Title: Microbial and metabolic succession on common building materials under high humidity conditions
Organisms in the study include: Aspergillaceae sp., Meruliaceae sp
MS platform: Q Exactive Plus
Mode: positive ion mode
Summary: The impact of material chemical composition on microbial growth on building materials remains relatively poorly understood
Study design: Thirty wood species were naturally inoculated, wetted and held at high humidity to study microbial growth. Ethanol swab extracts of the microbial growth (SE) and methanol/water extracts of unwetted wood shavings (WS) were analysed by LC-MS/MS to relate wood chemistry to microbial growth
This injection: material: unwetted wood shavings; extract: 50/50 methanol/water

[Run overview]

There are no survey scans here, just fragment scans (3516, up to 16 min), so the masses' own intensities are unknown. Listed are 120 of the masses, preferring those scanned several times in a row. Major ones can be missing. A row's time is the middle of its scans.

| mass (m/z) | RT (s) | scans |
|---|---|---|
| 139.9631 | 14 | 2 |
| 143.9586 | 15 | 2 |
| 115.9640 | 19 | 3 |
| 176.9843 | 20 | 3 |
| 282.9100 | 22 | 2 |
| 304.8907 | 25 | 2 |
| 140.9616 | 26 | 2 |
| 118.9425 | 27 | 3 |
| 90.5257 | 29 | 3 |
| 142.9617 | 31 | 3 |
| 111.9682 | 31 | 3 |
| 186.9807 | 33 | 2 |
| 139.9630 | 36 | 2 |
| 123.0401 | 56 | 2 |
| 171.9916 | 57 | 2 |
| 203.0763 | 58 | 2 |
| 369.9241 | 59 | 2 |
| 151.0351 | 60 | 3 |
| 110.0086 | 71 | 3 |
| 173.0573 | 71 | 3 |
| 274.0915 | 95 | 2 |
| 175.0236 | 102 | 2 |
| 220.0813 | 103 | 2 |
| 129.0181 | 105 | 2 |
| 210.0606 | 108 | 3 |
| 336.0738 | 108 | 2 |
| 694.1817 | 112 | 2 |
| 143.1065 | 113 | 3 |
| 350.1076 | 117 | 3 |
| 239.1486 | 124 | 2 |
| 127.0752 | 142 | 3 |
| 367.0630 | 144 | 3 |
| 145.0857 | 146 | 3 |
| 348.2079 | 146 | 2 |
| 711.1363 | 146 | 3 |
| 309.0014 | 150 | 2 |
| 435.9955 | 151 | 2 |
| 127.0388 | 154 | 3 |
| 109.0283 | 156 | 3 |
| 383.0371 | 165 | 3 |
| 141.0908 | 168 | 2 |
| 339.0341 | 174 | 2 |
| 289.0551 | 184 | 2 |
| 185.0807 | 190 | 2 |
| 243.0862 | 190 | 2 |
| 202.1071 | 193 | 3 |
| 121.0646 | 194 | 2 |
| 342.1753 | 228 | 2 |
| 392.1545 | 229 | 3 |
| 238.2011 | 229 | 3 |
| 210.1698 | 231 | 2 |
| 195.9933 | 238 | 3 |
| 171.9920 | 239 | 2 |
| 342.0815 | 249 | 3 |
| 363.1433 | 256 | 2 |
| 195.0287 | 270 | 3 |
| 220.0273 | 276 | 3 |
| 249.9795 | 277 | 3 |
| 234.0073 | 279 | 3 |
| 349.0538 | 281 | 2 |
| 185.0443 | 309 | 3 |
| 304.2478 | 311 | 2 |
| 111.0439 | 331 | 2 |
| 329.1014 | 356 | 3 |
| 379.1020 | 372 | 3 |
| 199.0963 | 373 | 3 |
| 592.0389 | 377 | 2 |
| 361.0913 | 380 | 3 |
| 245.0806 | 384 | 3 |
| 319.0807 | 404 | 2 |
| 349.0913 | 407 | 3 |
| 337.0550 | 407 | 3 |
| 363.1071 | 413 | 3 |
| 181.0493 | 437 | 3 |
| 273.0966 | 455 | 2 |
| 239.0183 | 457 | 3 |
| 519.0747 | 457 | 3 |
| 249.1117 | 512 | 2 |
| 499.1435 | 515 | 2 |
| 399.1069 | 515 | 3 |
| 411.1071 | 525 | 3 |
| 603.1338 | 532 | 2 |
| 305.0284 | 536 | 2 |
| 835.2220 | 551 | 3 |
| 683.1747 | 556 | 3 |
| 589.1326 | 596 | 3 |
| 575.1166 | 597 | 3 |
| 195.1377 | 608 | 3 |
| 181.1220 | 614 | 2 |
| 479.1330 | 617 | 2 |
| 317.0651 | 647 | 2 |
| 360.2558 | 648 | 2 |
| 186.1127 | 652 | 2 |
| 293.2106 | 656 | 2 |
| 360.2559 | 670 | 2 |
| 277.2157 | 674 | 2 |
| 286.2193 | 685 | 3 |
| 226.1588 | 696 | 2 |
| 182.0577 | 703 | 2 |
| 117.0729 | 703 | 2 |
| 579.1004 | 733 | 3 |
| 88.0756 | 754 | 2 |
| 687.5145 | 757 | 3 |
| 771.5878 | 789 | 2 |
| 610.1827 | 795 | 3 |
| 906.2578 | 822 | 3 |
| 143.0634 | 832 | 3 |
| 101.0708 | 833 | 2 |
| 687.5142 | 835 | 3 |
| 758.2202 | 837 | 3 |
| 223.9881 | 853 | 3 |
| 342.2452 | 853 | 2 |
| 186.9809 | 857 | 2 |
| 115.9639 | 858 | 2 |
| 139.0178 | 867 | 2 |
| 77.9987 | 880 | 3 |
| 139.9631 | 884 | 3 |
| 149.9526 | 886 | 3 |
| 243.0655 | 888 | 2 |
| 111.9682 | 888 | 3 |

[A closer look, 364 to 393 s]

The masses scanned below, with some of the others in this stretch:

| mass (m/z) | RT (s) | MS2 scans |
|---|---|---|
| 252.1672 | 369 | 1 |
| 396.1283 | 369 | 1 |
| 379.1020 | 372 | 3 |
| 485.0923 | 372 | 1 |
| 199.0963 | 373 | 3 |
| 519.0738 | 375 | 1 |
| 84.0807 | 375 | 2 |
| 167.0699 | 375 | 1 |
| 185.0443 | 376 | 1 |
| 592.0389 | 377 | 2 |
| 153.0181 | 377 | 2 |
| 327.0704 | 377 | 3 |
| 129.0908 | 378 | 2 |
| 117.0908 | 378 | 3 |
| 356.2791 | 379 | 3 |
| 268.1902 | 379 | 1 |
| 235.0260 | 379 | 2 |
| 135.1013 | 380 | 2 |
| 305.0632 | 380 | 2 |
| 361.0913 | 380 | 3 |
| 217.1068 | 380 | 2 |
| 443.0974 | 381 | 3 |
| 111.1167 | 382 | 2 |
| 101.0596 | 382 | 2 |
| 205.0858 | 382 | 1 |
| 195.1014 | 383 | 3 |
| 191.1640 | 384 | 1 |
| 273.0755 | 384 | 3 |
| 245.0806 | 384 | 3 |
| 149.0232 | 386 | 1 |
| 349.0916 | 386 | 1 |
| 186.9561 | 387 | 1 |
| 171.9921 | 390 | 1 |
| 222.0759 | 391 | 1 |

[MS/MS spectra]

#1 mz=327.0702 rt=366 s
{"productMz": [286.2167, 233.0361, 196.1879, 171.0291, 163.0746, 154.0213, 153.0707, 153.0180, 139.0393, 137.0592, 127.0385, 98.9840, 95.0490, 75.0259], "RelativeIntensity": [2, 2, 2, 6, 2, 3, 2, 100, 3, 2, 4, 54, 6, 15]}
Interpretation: The ion is C14H15O9+. Estimated probability 0.94.
Peak formulas, by exact mass: 171.0291: C7H7O5+ loss of C7H8O4; 153.0180: C7H5O4+ loss of C7H10O5; 127.0385: C6H7O3+; 95.0490: C6H7O+

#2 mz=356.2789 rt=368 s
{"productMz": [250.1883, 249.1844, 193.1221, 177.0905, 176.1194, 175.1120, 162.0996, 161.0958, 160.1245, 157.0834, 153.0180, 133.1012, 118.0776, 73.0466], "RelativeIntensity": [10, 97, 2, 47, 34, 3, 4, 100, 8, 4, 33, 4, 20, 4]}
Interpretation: Tentatively 1,4-bis(2-tert-butylperoxypropan-2-yl)benzene, CC(C)(C)OOC(C)(C)c1ccc(C(C)(C)OOC(C)(C)C)cc1 (C20H34O4, [M+NH4]+). Estimated probability 0.56.
Peak formulas, by exact mass: 177.0905: C11H13O2+; 176.1194: C12H16O+•; 161.0958: C11H13O+; 118.0776: C9H10+•
Chance of each structure for C20H34O4 [M+NH4]+: 1,4-bis(2-tert-butylperoxypropan-2-yl)benzene, CC(C)(C)OOC(C)(C)c1ccc(C(C)(C)OOC(C)(C)C)cc1 0.56; other 0.44

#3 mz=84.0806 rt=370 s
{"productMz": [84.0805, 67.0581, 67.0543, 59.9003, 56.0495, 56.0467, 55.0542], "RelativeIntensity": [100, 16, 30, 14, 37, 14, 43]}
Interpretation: C5H10N+; most likely C5H9N as [M+H]+. No structure assigned. Estimated probability 0.97.
Peak formulas, by exact mass: 84.0805: C5H10N+ precursor; 67.0543: C5H7+ loss of NH3; 56.0495: C3H6N+ loss of C2H4; 55.0542: C4H7+ loss of CH3N

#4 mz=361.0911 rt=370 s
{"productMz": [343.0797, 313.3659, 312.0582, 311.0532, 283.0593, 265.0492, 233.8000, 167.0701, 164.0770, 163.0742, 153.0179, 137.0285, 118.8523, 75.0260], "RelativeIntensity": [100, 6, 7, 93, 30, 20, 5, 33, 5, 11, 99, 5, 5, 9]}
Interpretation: C18H17O8+; most likely C18H16O8 as [M+H]+. No structure assigned. Estimated probability 0.95.
Peak formulas, by exact mass: 343.0797: C18H15O7+ loss of H2O; 311.0532: C17H11O6+; 283.0593: C16H11O5+ loss of C2H6O3; 265.0492: C16H9O4+; 167.0701: C9H11O3+ loss of C9H6O5; 163.0742: C10H11O2+ loss of C8H6O6; 153.0179: C7H5O4+

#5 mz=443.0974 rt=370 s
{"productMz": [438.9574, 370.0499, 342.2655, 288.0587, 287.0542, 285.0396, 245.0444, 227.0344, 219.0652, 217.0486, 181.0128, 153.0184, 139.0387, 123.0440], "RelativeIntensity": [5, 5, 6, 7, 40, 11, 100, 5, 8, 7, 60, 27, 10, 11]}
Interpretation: The ion is C22H19O10+. Estimated probability 0.93.
Peak formulas, by exact mass: 287.0542: C15H11O6+ loss of C7H8O4; 285.0396: C15H9O6+ loss of C7H10O4; 245.0444: C13H9O5+ loss of C9H10O5; 227.0344: C13H7O4+; 219.0652: C12H11O4+; 217.0486: C12H9O4+; 181.0128: C8H5O5+; 153.0184: C7H5O4+; 139.0387: C7H7O3+; 123.0440: C7H7O2+

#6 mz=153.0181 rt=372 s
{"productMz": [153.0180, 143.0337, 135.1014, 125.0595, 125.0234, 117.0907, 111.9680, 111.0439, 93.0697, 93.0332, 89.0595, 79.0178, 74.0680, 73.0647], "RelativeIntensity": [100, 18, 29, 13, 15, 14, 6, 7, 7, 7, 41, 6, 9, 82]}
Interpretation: Tentative composition C7H5O4+. May be an in-source fragment. Much of the strong signal is not assigned to this ion.

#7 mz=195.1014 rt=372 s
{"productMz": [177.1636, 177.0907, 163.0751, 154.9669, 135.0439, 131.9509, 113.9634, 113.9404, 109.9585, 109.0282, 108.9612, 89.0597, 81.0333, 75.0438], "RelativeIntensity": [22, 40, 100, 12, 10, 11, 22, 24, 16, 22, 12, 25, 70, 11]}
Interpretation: C11H15O3+; most likely C11H14O3 as [M+H]+. No structure assigned. Estimated probability 0.91.
Peak formulas, by exact mass: 177.0907: C11H13O2+ loss of H2O; 163.0751: C10H11O2+ loss of CH4O; 135.0439: C8H7O2+ loss of C3H8O; 109.0282: C6H5O2+ loss of C5H10O; 81.0333: C5H5O+ loss of C6H10O2; 75.0438: C3H7O2+ loss of C8H8O

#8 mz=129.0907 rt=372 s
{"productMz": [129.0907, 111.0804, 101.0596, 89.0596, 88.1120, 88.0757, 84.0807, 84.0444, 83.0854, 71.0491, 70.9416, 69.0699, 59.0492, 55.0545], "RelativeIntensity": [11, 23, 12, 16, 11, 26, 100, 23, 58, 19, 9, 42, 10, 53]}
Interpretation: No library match. No confident formula. Precursor loses H2O to 111.0804, C2H4 to 101.0596, CH2O2 to 83.0854, C2H4O2 to 69.0699. By mass alone: 111.0804 C7H11O+, 101.0596 C5H9O2+, 89.0596 C4H9O2+, 88.0757 C4H10NO+, 84.0807 C5H10N+, 84.0444 C4H6NO+, 83.0854 C6H11+, 71.0491 C4H7O+, 69.0699 C5H9+, 59.0492 C3H7O+, 55.0545 C4H7+. Commonly read as 89.0596 (polyethylene glycol unit), 84.0807 (lysine or pipecolate immonium), 84.0444 (glutamate or glutamine fragment), though other structures fit.

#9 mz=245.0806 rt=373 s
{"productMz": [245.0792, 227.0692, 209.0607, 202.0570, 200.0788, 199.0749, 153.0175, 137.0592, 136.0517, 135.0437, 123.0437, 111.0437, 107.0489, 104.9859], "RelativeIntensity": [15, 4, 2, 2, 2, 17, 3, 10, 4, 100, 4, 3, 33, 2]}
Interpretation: C14H12O4, seen as [M+H]+. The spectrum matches piceatannol, Oc1cc(O)cc(C=Cc2ccc(O)c(O)c2)c1 (MSI level 2).
Peak formulas, by exact mass: 245.0792: C14H13O4+ precursor; 227.0692: C14H11O3+ loss of H2O; 199.0749: C13H11O2+ loss of CH2O2; 137.0592: C8H9O2+ loss of C6H4O2; 135.0437: C8H7O2+ loss of C6H6O2; 123.0437: C7H7O2+ loss of C7H6O2; 111.0437: C6H7O2+ loss of C8H6O2; 107.0489: C7H7O+ loss of C7H6O3

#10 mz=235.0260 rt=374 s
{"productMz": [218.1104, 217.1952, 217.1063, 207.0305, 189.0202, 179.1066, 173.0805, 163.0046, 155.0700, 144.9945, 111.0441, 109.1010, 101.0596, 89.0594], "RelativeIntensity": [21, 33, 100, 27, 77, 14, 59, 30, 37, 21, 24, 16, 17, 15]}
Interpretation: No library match. No confident formula. Precursor loses CO to 207.0305, CH2O2 to 189.0202, SO3 to 155.0700. By mass alone: 155.0700 C8H11O3+, 111.0441 C6H7O2+, 101.0596 C5H9O2+, 89.0594 C4H9O2+.

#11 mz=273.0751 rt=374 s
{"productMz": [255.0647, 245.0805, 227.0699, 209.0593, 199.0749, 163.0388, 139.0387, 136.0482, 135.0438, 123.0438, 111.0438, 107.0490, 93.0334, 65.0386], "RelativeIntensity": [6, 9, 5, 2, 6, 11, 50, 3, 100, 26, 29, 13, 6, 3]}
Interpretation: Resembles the [M+H]+ spectrum of Dihydrodaidzein (O=C1c2ccc(O)cc2OCC1c1ccc(O)cc1, m/z 257.0808); the precursor differs by +O. That gives C15H12O5 ([M+H]+). Most simply an extra oxygen (hydroxylated or oxidized form), position undetermined. The formula is firmer than the structure.
Peak formulas, by exact mass: 255.0647: C15H11O4+ loss of H2O; 245.0805: C14H13O4+ loss of CO; 227.0699: C14H11O3+ loss of CH2O2; 209.0593: C14H9O2+ loss of CH2O2 + H2O; 199.0749: C13H11O2+ loss of C2H2O3; 163.0388: C9H7O3+ loss of C6H6O2; 139.0387: C7H7O3+ loss of C8H6O2; 135.0438: C8H7O2+ loss of C7H6O3; 123.0438: C7H7O2+ loss of C8H6O3; 111.0438: C6H7O2+ loss of C9H6O3; 107.0490: C7H7O+ loss of C8H6O4; 93.0334: C6H5O+ loss of C9H8O4

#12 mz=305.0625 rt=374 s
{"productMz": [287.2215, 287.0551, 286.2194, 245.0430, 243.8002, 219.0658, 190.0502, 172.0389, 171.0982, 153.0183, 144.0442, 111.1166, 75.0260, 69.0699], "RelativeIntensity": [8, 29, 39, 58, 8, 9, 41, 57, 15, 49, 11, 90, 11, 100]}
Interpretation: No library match. No confident formula. By mass alone: 69.0699 C5H9+.

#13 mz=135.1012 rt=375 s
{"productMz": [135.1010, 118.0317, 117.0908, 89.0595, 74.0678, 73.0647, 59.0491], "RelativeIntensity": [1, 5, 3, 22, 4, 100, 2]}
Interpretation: [M+H]+ of C6H14O3, probably 2-(2-Ethoxyethoxy)ethanol, CCOCCOCCO. Estimated probability 0.80. Likely class: Organooxygen compounds.
Peak formulas, by exact mass: 135.1010: C6H15O3+ precursor; 89.0595: C4H9O2+ loss of C2H6O; 73.0647: C4H9O+ loss of C2H6O2
Chance of each structure for C6H14O3 [M+H]+: 2-(2-Ethoxyethoxy)ethanol, CCOCCOCCO 0.80; other 0.20

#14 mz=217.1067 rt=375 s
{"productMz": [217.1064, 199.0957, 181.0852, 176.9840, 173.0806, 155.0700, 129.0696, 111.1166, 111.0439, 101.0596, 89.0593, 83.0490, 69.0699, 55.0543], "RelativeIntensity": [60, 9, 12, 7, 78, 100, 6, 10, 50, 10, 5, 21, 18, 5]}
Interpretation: Tentatively Lactone G (AA-DEG), O=C1CCCCC(=O)OCCOCCO1 (C10H16O5, [M+H]+). Estimated probability 0.61.
Peak formulas, by exact mass: 217.1064: C10H17O5+ precursor; 199.0957: C10H15O4+ loss of H2O; 181.0852: C10H13O3+ loss of 2 H2O; 173.0806: C8H13O4+ loss of C2H4O; 155.0700: C8H11O3+ loss of C2H6O2; 111.1166: C8H15+ loss of C2H2O5; 111.0439: C6H7O2+ loss of C4H10O3; 101.0596: C5H9O2+ loss of C5H8O3; 89.0593: C4H9O2+ loss of C6H8O3; 83.0490: C5H7O+ loss of C5H10O4; 69.0699: C5H9+ loss of C5H8O5; 55.0543: C4H7+ loss of C6H10O5
Chance of each structure for C10H16O5 [M+H]+: Lactone G (AA-DEG), O=C1CCCCC(=O)OCCOCCO1 0.61; other 0.39

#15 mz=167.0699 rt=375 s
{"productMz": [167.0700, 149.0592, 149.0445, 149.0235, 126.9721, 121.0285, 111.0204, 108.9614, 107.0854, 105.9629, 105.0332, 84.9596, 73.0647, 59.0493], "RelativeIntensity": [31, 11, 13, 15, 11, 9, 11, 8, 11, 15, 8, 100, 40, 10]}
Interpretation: C9H11O3+; most likely C9H10O3 as [M+H]+. No structure assigned. Much of the strong signal is not assigned to this ion.

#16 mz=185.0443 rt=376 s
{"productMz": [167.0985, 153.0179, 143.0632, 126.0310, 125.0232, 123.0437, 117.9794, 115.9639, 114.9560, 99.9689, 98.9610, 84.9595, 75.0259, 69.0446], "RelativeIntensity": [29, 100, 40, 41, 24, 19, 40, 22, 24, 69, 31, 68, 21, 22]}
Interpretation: C8H9O5+; most likely C8H8O5 as [M+H]+. No structure assigned. Much of the strong signal is not assigned to this ion.

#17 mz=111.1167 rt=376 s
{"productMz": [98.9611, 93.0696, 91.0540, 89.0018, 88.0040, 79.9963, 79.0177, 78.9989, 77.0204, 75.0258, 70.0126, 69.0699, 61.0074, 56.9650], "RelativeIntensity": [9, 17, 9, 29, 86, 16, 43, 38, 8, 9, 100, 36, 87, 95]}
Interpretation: Tentative composition C8H15+. May be an in-source fragment. Much of the strong signal is not assigned to this ion.

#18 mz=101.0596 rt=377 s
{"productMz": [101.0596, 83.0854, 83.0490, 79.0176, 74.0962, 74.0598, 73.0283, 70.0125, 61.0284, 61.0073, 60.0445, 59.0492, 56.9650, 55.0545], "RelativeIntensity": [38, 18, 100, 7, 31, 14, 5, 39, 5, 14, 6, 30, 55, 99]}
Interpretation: The ion is C5H9O2+. May be an in-source fragment. Estimated probability 1.00.
Peak formulas, by exact mass: 101.0596: C5H9O2+ precursor; 83.0490: C5H7O+ loss of H2O; 73.0283: C3H5O2+ loss of C2H4; 61.0284: C2H5O2+ loss of C3H4; 59.0492: C3H7O+ loss of C2H2O; 55.0545: C4H7+ loss of CH2O2

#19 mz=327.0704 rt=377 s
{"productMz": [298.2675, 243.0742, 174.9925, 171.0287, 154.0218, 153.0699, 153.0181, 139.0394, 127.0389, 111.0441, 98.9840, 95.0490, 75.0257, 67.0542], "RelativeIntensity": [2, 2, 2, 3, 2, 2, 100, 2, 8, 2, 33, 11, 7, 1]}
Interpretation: The ion is C14H15O9+. Estimated probability 0.94.
Peak formulas, by exact mass: 153.0181: C7H5O4+ loss of C7H10O5; 127.0389: C6H7O3+; 95.0490: C6H7O+

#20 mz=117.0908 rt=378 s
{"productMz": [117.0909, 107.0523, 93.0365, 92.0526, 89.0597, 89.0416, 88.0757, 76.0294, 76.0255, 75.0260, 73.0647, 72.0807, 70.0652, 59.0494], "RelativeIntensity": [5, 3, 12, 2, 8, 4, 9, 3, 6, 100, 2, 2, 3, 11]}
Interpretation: The ion is C6H13O2+. This scan alone may not settle the call. Much of the strong signal is not assigned to this ion.

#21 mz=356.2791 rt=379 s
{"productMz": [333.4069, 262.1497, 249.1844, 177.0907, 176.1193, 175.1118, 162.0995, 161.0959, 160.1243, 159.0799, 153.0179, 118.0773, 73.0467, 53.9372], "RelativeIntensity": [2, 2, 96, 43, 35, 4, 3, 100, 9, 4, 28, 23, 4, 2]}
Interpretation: Tentatively 1,4-bis(2-tert-butylperoxypropan-2-yl)benzene, CC(C)(C)OOC(C)(C)c1ccc(C(C)(C)OOC(C)(C)C)cc1 (C20H34O4, [M+NH4]+). Estimated probability 0.56.
Peak formulas, by exact mass: 177.0907: C11H13O2+; 176.1193: C12H16O+•; 161.0959: C11H13O+; 159.0799: C11H11O+; 118.0773: C9H10+•
Chance of each structure for C20H34O4 [M+NH4]+: 1,4-bis(2-tert-butylperoxypropan-2-yl)benzene, CC(C)(C)OOC(C)(C)c1ccc(C(C)(C)OOC(C)(C)C)cc1 0.56; other 0.44

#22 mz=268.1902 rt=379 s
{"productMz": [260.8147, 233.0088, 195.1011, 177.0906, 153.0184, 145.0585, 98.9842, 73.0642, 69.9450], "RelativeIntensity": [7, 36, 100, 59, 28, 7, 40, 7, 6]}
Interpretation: The ion is C15H26NO3+. Much of the strong signal is not assigned to this ion.

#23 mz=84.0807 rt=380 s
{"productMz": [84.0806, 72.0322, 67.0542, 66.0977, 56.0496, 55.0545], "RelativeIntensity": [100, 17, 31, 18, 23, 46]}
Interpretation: C5H10N+; most likely C5H9N as [M+H]+. No structure assigned. Estimated probability 0.83.
Peak formulas, by exact mass: 84.0806: C5H10N+ precursor; 67.0542: C5H7+ loss of NH3; 56.0496: C3H6N+ loss of C2H4; 55.0545: C4H7+ loss of CH3N

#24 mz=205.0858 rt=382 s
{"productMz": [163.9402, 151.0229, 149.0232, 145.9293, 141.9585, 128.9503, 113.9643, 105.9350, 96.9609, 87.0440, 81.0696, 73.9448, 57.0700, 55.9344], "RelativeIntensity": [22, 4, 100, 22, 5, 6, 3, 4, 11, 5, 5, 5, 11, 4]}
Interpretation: Tentatively Monobutyl phthalate, CCCCOC(=O)c1ccccc1C(=O)O (C12H14O4, [M+H-H2O]+). Estimated probability 0.59.
Peak formulas, by exact mass: 149.0232: C8H5O3+ loss of C4H8; 87.0440: C4H7O2+ loss of C8H6O; 81.0696: C6H9+ loss of C6H4O3; 57.0700: C4H9+ loss of C8H4O3
Chance of each structure for C12H14O4 [M+H-H2O]+: Monobutyl phthalate, CCCCOC(=O)c1ccccc1C(=O)O 0.59; other 0.41

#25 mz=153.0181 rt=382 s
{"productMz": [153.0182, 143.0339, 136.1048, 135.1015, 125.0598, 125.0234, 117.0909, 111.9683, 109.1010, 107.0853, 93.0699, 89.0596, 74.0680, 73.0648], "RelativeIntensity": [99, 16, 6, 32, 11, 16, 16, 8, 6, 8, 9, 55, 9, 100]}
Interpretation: Tentative composition C7H5O4+. Much of the strong signal is not assigned to this ion.

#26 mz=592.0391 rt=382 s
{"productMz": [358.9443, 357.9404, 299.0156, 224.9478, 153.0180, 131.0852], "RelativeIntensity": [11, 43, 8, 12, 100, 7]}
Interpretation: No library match. Ranked ion formulas (unconfirmed): C18H19NNaO20+ 0.10. By mass alone: 131.0852 C10H11+.

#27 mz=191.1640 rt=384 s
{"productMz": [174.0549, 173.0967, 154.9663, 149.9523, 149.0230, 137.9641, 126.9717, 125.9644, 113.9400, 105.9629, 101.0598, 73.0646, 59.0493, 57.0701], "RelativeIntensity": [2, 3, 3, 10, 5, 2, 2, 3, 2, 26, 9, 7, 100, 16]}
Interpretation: C10H23O3+; most likely C10H22O3 as [M+H]+. No structure assigned. Estimated probability 0.81. Likely class: Organooxygen compounds.
Peak formulas, by exact mass: 101.0598: C5H9O2+; 73.0646: C4H9O+ loss of C6H14O2; 59.0493: C3H7O+ loss of C7H16O2; 57.0701: C4H9+ loss of C6H14O3
Chance of each structure for C10H22O3 [M+H]+: 1-(1-butoxypropan-2-yloxy)propan-2-ol, CCCCOCC(C)OCC(C)O 0.18; 2-(2-butoxypropoxy)propan-1-ol, CCCCOC(C)COC(C)CO 0.05; other 0.77

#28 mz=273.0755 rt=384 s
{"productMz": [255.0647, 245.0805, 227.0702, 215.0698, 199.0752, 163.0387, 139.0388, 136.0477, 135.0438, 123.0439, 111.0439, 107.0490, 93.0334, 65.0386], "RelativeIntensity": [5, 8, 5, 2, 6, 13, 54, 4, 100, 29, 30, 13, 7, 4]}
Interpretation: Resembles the [M+H]+ spectrum of Dihydrodaidzein (O=C1c2ccc(O)cc2OCC1c1ccc(O)cc1, m/z 257.0808); the precursor differs by +O. Ion C15H13O5+, neutral C15H12O5. Likely change: an extra oxygen (hydroxylated or oxidized form). The link is tentative.
Peak formulas, by exact mass: 255.0647: C15H11O4+ loss of H2O; 245.0805: C14H13O4+ loss of CO; 227.0702: C14H11O3+ loss of CH2O2; 215.0698: C13H11O3+ loss of C2H2O2; 199.0752: C13H11O2+ loss of C2H2O3; 163.0387: C9H7O3+ loss of C6H6O2; 139.0388: C7H7O3+ loss of C8H6O2; 135.0438: C8H7O2+ loss of C7H6O3; 123.0439: C7H7O2+ loss of C8H6O3; 111.0439: C6H7O2+ loss of C9H6O3; 107.0490: C7H7O+ loss of C8H6O4; 93.0334: C6H5O+ loss of C9H8O4

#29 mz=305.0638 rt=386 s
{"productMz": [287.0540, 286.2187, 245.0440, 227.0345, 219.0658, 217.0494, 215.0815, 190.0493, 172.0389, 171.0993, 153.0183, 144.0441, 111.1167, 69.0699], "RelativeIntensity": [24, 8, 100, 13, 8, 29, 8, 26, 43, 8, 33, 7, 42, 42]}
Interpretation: C15H13O7+; most likely C15H12O7 as [M+H]+. No structure assigned. This scan alone may not settle the call. Estimated probability 0.71.
Peak formulas, by exact mass: 287.0540: C15H11O6+ loss of H2O; 245.0440: C13H9O5+ loss of C2H4O2; 227.0345: C13H7O4+ loss of C2H6O3; 219.0658: C12H11O4+ loss of C3H2O3; 217.0494: C12H9O4+ loss of C3H4O3; 153.0183: C7H5O4+ loss of C8H8O3

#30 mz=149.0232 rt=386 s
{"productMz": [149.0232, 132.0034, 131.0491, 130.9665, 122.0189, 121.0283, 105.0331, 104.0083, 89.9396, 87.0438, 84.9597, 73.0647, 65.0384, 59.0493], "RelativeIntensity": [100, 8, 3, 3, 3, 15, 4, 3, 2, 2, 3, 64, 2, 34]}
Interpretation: The ion is C8H5O3+. May be an in-source fragment.

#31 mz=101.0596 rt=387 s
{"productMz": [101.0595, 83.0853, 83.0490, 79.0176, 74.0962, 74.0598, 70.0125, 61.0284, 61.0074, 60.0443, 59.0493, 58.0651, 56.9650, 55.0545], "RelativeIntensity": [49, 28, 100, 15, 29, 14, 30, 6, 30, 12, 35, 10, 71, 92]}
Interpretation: The ion is C5H9O2+. This scan alone may not settle the call.

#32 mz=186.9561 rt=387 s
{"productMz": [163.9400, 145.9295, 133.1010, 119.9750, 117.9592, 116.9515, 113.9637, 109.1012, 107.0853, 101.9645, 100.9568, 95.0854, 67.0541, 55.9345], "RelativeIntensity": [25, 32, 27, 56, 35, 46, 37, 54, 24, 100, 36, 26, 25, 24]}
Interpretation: Reads as inorganic or metal-containing ion. Estimated probability 0.80.

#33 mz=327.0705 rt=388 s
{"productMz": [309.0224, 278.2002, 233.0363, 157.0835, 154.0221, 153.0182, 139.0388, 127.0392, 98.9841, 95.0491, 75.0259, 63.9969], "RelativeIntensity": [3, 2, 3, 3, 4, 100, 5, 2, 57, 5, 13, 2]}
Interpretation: The ion is C14H15O9+. Estimated probability 0.94.
Peak formulas, by exact mass: 153.0182: C7H5O4+ loss of C7H10O5; 139.0388: C7H7O3+ loss of C7H8O6; 95.0491: C6H7O+

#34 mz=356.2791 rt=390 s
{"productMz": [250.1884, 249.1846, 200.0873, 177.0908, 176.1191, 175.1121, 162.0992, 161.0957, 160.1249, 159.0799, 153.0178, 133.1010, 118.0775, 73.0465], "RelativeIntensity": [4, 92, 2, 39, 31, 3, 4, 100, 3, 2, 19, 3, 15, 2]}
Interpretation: Tentatively 1,4-bis(2-tert-butylperoxypropan-2-yl)benzene, CC(C)(C)OOC(C)(C)c1ccc(C(C)(C)OOC(C)(C)C)cc1 (C20H34O4, [M+NH4]+). Estimated probability 0.57.
Peak formulas, by exact mass: 177.0908: C11H13O2+; 176.1191: C12H16O+•; 161.0957: C11H13O+; 118.0775: C9H10+•
Chance of each structure for C20H34O4 [M+NH4]+: 1,4-bis(2-tert-butylperoxypropan-2-yl)benzene, CC(C)(C)OOC(C)(C)c1ccc(C(C)(C)OOC(C)(C)C)cc1 0.57; other 0.43

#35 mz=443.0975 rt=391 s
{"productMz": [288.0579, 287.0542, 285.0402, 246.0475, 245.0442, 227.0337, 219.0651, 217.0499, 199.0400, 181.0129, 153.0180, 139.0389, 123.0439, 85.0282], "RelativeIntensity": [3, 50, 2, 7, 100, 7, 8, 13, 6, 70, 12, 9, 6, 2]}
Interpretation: The ion is C22H19O10+. Estimated probability 0.93.
Peak formulas, by exact mass: 287.0542: C15H11O6+ loss of C7H8O4; 245.0442: C13H9O5+ loss of C9H10O5; 227.0337: C13H7O4+; 219.0651: C12H11O4+; 217.0499: C12H9O4+; 181.0129: C8H5O5+; 153.0180: C7H5O4+; 139.0389: C7H7O3+; 123.0439: C7H7O2+

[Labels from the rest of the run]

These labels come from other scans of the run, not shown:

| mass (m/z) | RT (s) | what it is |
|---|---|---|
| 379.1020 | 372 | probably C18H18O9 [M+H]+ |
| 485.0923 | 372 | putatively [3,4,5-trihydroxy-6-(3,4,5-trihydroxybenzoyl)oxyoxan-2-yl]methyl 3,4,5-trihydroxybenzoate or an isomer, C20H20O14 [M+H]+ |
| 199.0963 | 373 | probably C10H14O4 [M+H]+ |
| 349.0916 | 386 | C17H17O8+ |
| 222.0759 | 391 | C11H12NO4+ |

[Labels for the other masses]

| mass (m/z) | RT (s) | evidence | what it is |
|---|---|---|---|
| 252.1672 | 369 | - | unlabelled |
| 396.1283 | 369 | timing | probably [M+NH4]+ of the molecule that gives 379.1020 (C18H18O9) |
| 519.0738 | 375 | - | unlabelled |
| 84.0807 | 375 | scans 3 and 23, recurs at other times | probably C5H9N [M+H]+ (perhaps background, or a peak's tail) |
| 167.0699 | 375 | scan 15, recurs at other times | probably C9H10O3 [M+H]+ (the spectrum may be mixed) (perhaps background, or a peak's tail) |
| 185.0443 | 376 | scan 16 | probably C8H8O5 [M+H]+ (the spectrum may be mixed) |
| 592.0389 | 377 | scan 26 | unlabelled |
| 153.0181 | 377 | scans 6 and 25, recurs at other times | tentatively C7H5O4+ (the spectrum may be mixed) (perhaps background, or a peak's tail) |
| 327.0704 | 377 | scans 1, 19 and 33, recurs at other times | C14H15O9+ (perhaps background, or a peak's tail) |
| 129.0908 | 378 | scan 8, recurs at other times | unlabelled (perhaps background, or a peak's tail) |
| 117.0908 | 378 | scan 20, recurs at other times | probably C6H13O2+ (the spectrum may be mixed) (perhaps background, or a peak's tail) |
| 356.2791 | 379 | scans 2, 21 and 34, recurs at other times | tentatively 1,4-bis(2-tert-butylperoxypropan-2-yl)benzene, C20H34O4 [M+NH4]+, usually a lab contaminant (perhaps background, or a peak's tail) |
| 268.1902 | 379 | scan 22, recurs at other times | probably C15H26NO3+ (the spectrum may be mixed) (perhaps background, or a peak's tail) |
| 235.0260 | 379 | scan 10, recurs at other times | unlabelled (perhaps background, or a peak's tail) |
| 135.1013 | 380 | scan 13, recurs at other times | likely 2-(2-Ethoxyethoxy)ethanol, C6H14O3 [M+H]+, usually a lab contaminant (perhaps background, or a peak's tail) |
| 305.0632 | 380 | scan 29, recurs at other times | probably C15H12O7 [M+H]+ (perhaps background, or a peak's tail) |
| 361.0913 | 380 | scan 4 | probably C18H16O8 [M+H]+ |
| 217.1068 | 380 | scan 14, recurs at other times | tentatively Lactone G (AA-DEG), C10H16O5 [M+H]+, usually a lab contaminant (perhaps background, or a peak's tail) |
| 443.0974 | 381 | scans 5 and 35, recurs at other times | C22H19O10+ (perhaps background, or a peak's tail) |
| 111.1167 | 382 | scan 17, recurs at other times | tentatively C8H15+ (the spectrum may be mixed) (perhaps background, or a peak's tail) |
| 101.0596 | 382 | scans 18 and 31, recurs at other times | C5H9O2+ (perhaps background, or a peak's tail) |
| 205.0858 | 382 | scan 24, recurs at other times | tentatively Monobutyl phthalate, C12H14O4 [M+H-H2O]+, usually a lab contaminant (perhaps background, or a peak's tail) |
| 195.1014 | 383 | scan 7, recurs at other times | probably C11H14O3 [M+H]+ (perhaps background, or a peak's tail) |
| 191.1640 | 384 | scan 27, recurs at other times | probably C10H22O3 [M+H]+ (perhaps background, or a peak's tail) |
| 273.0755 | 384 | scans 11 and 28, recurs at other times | probably C15H12O5 [M+H]+ (perhaps background, or a peak's tail) |
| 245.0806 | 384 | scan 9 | putatively piceatannol, C14H12O4 [M+H]+ |
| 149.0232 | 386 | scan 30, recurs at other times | probably C8H5O3+ (perhaps background, or a peak's tail) |
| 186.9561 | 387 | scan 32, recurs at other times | probably an inorganic or metal-containing ion (perhaps background, or a peak's tail) |
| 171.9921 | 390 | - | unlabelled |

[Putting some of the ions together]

- At 372 s, 2 masses probably come from one molecule, C18H18O9: 379.1020 [M+H]+ and 396.1283 [M+NH4]+.